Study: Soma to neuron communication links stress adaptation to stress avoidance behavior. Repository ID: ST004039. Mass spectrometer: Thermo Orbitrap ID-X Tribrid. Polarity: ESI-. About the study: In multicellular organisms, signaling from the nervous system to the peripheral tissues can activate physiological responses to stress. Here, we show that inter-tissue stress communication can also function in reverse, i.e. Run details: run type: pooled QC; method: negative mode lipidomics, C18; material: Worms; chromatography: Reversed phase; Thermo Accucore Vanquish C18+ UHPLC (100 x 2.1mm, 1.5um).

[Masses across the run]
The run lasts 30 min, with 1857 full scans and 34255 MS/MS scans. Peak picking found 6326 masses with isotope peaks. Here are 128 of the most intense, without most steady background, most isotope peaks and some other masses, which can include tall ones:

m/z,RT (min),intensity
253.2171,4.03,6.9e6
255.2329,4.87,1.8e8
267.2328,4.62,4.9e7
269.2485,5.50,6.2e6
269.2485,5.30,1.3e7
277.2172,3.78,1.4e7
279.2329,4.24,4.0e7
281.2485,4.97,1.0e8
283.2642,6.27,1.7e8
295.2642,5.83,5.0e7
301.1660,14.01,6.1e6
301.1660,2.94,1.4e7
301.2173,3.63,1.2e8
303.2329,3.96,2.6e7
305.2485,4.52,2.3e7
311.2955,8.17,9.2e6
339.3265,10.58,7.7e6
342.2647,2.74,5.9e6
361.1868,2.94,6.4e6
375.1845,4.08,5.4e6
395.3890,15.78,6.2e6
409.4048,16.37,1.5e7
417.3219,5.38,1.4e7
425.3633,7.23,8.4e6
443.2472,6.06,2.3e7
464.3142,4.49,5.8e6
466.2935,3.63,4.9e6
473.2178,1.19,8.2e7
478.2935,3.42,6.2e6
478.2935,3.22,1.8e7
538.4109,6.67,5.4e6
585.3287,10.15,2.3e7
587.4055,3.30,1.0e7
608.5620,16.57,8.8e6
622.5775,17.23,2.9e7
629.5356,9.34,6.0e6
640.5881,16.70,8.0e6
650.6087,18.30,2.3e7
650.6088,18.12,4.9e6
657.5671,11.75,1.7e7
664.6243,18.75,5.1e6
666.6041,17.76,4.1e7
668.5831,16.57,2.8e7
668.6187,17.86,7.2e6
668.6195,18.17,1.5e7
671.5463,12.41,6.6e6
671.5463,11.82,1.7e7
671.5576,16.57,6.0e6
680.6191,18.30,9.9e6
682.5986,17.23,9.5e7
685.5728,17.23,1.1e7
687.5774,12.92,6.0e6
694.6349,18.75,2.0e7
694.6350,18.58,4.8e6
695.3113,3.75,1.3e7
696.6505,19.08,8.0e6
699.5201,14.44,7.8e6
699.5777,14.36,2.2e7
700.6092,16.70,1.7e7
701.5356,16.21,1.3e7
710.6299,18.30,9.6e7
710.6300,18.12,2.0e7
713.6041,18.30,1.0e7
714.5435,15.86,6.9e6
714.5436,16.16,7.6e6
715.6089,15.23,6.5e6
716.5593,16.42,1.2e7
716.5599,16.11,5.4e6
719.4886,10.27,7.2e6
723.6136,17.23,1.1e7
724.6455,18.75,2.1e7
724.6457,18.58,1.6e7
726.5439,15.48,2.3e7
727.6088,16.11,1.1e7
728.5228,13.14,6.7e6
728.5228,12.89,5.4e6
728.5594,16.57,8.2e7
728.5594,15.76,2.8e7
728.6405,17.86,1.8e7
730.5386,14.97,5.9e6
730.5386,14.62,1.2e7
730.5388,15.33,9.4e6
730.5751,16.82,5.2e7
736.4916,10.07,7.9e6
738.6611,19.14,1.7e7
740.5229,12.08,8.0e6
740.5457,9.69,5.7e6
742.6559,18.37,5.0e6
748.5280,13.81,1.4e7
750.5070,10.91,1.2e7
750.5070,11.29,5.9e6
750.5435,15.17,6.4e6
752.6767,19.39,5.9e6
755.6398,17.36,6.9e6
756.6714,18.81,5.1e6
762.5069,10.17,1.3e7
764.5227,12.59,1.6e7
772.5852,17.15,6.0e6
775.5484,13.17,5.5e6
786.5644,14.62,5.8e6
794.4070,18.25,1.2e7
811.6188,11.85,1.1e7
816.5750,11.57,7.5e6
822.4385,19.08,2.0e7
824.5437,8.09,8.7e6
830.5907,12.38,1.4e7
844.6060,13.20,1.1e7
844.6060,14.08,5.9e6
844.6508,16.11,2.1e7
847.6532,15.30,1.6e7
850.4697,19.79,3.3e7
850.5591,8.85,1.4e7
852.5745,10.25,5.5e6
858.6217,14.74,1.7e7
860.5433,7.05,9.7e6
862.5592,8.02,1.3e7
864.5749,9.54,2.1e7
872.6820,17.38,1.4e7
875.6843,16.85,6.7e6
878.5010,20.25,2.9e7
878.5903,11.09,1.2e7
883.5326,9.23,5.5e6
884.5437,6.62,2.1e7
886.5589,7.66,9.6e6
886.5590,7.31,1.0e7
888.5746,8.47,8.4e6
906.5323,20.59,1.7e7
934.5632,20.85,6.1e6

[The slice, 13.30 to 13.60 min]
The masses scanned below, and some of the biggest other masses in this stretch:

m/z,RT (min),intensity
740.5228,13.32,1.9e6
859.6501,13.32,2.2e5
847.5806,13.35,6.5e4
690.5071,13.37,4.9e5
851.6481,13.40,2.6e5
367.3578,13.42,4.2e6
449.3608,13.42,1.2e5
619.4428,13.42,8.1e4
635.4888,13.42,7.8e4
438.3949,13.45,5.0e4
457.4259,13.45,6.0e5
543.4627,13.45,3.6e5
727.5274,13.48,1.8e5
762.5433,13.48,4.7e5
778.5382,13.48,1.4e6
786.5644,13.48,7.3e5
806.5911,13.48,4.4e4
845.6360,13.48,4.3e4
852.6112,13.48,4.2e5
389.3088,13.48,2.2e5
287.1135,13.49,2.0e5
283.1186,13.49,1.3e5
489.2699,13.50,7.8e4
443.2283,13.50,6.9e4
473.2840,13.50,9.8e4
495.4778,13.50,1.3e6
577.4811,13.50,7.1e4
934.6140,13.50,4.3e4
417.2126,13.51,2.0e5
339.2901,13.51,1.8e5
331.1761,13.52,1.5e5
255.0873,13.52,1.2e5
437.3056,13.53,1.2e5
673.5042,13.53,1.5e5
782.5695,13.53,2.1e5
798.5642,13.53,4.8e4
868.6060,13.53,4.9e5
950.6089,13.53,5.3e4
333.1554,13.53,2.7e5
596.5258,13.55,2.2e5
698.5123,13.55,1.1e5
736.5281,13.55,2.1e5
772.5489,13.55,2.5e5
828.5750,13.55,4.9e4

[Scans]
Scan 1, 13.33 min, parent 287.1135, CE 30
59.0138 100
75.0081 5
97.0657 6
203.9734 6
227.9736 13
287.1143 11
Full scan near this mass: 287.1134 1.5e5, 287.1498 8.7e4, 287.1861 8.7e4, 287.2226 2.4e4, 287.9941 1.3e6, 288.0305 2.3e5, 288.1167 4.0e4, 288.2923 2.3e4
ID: Ion formula probably C13H19O7-. (p = 0.56) The spectrum may be mixed.
Annotated peaks:
59.0138: C2H3O2-
75.0081: C2H3O3-
97.0657: C6H9O-
287.1143: C13H19O7- precursor

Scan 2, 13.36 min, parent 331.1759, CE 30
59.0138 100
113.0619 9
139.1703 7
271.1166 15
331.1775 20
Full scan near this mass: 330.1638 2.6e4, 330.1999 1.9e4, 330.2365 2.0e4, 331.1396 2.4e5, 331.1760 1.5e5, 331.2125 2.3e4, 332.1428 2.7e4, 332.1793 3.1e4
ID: Ion formula C16H27O7-; adduct and structure open. This scan alone may not settle the call. (p = 0.96) The spectrum may be mixed.
Annotated peaks:
59.0138: C2H3O2-
331.1775: C16H27O7- precursor

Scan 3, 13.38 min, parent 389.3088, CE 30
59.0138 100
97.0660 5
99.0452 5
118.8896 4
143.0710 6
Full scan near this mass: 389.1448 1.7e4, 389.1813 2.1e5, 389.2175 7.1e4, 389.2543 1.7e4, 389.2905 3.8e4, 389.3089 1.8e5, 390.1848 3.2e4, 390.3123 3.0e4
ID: Candidate ion formulas, none certain: C22H45O3S- 0.62. If right, neutral C22H46O3S, [M-H]-. Under C22H45O3S-: peaks explained: 143.0710 C7H11O3-, 99.0452 C5H7O2-, 97.0660 C6H9O-, 59.0138 C2H3O2-. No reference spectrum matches. The spectrum may be mixed.

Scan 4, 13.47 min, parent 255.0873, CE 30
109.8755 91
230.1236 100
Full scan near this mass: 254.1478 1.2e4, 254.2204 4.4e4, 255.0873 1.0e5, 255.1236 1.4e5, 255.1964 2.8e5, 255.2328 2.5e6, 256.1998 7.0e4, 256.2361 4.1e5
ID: Ion formula C12H15O6-; adduct and structure open. This scan alone may not settle the call. The spectrum may be mixed.

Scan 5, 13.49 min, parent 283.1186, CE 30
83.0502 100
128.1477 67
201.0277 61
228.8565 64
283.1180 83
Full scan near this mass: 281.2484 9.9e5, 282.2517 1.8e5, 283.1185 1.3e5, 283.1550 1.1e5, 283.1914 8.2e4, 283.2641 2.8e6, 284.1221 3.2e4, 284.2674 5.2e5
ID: Ion formula probably C14H19O6-. This scan alone may not settle the call. The spectrum may be mixed.

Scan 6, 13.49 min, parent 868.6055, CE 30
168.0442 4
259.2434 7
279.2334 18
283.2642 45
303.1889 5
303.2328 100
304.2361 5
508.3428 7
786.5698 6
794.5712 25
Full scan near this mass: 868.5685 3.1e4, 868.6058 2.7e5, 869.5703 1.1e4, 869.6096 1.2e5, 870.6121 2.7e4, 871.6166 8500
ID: The fragments point to phosphatidylcholine: PC 18:0_20:4, C46H84NO8P, [M+CH3COO]-. Chain lengths come from the fragments; sn-positions and double-bond positions are open.
Annotated peaks:
259.2434: C19H31-
279.2334: C18H31O2-
283.2642: C18H35O2-
303.2328: C20H31O2-
794.5712: C45H81NO8P- (loss of C3H6O2)

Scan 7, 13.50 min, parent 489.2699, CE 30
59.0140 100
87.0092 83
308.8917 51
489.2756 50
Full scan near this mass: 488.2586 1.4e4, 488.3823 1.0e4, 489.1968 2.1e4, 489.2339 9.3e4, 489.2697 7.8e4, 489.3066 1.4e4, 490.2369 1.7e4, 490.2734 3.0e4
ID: Ion formula probably C24H41O10-. This ion alone may not settle the call. (p = 0.70) The spectrum may be mixed.
Annotated peaks:
59.0140: C2H3O2-
87.0092: C3H3O3-
489.2756: C24H41O10- precursor

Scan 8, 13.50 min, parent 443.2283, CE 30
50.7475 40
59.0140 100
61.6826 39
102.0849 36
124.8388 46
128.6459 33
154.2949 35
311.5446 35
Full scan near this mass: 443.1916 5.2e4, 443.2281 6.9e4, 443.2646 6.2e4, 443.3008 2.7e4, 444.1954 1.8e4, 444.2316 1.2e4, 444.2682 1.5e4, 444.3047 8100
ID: Ion formula C22H35O9-; adduct and structure open. This ion alone may not settle the call. Much of the strong signal is not assigned to this ion. The spectrum may be mixed.

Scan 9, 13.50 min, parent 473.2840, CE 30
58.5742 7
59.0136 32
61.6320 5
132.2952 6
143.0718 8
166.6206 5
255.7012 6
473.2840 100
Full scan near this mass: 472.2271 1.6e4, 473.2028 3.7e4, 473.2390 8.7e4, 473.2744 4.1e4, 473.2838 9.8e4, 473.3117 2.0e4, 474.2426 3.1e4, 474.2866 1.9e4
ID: [M+Cl]- of C29H42O3; a weak lead is (2,4-ditert-butylphenyl) 3,5-ditert-butyl-4-hydroxybenzoate, CC(C)(C)c1ccc(OC(=O)c2cc(C(C)(C)C)c(O)c(C(C)(C)C)c2)c(C(C)(C)C)c1 or something close to it. This ion alone may not settle the call. (p = 0.53) The spectrum may be mixed.
Annotated peaks:
59.0136: C2H3O2-
143.0718: C7H11O3-
473.2840: C29H42ClO3- precursor

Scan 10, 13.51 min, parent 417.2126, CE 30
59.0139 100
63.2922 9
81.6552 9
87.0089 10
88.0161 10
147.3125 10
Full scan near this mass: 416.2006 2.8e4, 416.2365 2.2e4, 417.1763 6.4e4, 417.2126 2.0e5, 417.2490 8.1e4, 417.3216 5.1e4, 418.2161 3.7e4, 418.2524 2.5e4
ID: Ion formula probably C20H33O9-. (p = 0.88) The spectrum may be mixed.
Annotated peaks:
59.0139: C2H3O2-
87.0089: C3H3O3-

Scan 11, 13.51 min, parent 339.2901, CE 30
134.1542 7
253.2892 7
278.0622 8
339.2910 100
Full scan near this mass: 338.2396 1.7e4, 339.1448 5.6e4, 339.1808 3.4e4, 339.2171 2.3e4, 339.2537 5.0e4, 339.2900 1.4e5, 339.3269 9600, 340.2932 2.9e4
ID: Ion formula C21H39O3-; adduct and structure open. The spectrum may be mixed.

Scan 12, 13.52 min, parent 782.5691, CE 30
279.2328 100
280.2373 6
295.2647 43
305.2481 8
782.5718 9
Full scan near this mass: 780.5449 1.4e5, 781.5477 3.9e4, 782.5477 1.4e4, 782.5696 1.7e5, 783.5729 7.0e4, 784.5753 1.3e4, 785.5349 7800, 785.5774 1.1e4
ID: Likely formula C44H82NO8P ([M-H]-, ion C44H81NO8P-). (p = 0.99).
Annotated peaks:
279.2328: C18H31O2-
295.2647: C19H35O2-
305.2481: C20H33O2-
782.5718: C44H81NO8P- precursor

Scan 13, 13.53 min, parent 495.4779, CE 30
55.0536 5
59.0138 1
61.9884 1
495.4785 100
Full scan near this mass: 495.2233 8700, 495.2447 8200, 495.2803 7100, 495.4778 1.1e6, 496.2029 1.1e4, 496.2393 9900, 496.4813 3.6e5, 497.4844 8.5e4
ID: Ion formula probably C32H63O3-. This scan alone may not settle the call.

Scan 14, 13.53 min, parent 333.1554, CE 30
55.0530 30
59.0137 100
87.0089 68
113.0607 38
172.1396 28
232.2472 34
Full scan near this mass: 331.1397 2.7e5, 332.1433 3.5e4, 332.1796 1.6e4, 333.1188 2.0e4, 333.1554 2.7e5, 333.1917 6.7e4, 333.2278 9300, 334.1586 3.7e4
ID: Ion formula C15H25O8-; adduct and structure open. This scan alone may not settle the call. (p = 0.96).
Annotated peaks:
59.0137: C2H3O2-
87.0089: C3H3O3-
113.0607: C6H9O2-

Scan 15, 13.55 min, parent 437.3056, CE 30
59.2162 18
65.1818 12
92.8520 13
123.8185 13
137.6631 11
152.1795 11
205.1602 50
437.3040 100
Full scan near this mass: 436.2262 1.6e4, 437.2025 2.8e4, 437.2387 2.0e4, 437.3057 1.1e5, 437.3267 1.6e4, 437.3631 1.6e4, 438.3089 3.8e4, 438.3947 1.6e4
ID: Ion formula probably C29H41O3-. This scan alone may not settle the call.

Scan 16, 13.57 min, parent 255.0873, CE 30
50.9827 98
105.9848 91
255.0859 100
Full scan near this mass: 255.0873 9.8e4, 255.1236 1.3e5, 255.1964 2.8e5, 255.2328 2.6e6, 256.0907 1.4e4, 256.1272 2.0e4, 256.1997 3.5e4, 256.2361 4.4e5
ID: Ion formula C12H15O6-; adduct and structure open. This scan alone may not settle the call. The spectrum may be mixed.

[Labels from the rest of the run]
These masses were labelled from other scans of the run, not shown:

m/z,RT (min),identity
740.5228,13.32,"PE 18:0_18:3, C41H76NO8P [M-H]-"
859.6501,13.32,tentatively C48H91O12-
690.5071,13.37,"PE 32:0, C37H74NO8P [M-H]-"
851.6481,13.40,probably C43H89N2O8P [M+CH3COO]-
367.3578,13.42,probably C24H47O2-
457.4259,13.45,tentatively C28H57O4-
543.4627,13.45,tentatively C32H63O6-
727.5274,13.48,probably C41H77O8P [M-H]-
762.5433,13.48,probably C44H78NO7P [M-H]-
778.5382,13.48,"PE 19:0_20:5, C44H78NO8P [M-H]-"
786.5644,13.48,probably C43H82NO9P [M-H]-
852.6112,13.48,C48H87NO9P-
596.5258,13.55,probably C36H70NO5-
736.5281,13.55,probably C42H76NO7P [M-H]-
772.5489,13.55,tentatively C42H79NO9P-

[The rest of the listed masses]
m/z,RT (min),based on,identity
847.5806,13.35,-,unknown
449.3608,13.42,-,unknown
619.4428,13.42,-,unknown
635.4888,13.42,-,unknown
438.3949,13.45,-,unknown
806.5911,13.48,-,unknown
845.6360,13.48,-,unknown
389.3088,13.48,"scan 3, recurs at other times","unknown (perhaps background, or a peak's tail)"
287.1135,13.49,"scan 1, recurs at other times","tentatively C13H19O7- (the spectrum may be mixed) (perhaps background, or a peak's tail)"
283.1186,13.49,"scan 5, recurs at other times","tentatively C14H19O6- (the spectrum may be mixed) (perhaps background, or a peak's tail)"
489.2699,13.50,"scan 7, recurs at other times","tentatively C24H41O10- (the spectrum may be mixed) (perhaps background, or a peak's tail)"
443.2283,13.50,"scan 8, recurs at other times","probably C22H35O9- (the spectrum may be mixed) (perhaps background, or a peak's tail)"
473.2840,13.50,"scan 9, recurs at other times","tentatively (2,4-ditert-butylphenyl) 3,5-ditert-butyl-4-hydroxybenzoate or an isomer, C29H42O3 [M+Cl]- (the spectrum may be mixed) (perhaps background, or a peak's tail)"
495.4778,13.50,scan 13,tentatively C32H63O3-
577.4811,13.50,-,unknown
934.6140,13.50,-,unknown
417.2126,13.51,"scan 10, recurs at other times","tentatively C20H33O9- (the spectrum may be mixed) (perhaps background, or a peak's tail)"
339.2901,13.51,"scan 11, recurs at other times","probably C21H39O3- (the spectrum may be mixed) (perhaps background, or a peak's tail)"
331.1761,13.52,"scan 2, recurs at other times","probably C16H27O7- (the spectrum may be mixed) (perhaps background, or a peak's tail)"
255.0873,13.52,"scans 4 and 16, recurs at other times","probably C12H15O6- (the spectrum may be mixed) (perhaps background, or a peak's tail)"
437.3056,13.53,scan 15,tentatively C29H41O3-
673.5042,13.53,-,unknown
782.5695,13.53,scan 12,probably C44H82NO8P [M-H]-
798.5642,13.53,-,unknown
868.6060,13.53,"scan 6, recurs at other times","PC 18:0_20:4, C46H84NO8P [M+CH3COO]- (perhaps background, or a peak's tail)"
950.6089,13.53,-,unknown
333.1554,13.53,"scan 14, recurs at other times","probably C15H25O8- (perhaps background, or a peak's tail)"
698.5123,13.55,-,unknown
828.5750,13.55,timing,probably [M+HCOO]- of the molecule that gives 782.5695 (C44H82NO8P)

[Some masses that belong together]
- At 13.53 min, 2 masses probably come from one molecule, C44H82NO8P: 782.5695 [M-H]- and 828.5750 [M+HCOO]-.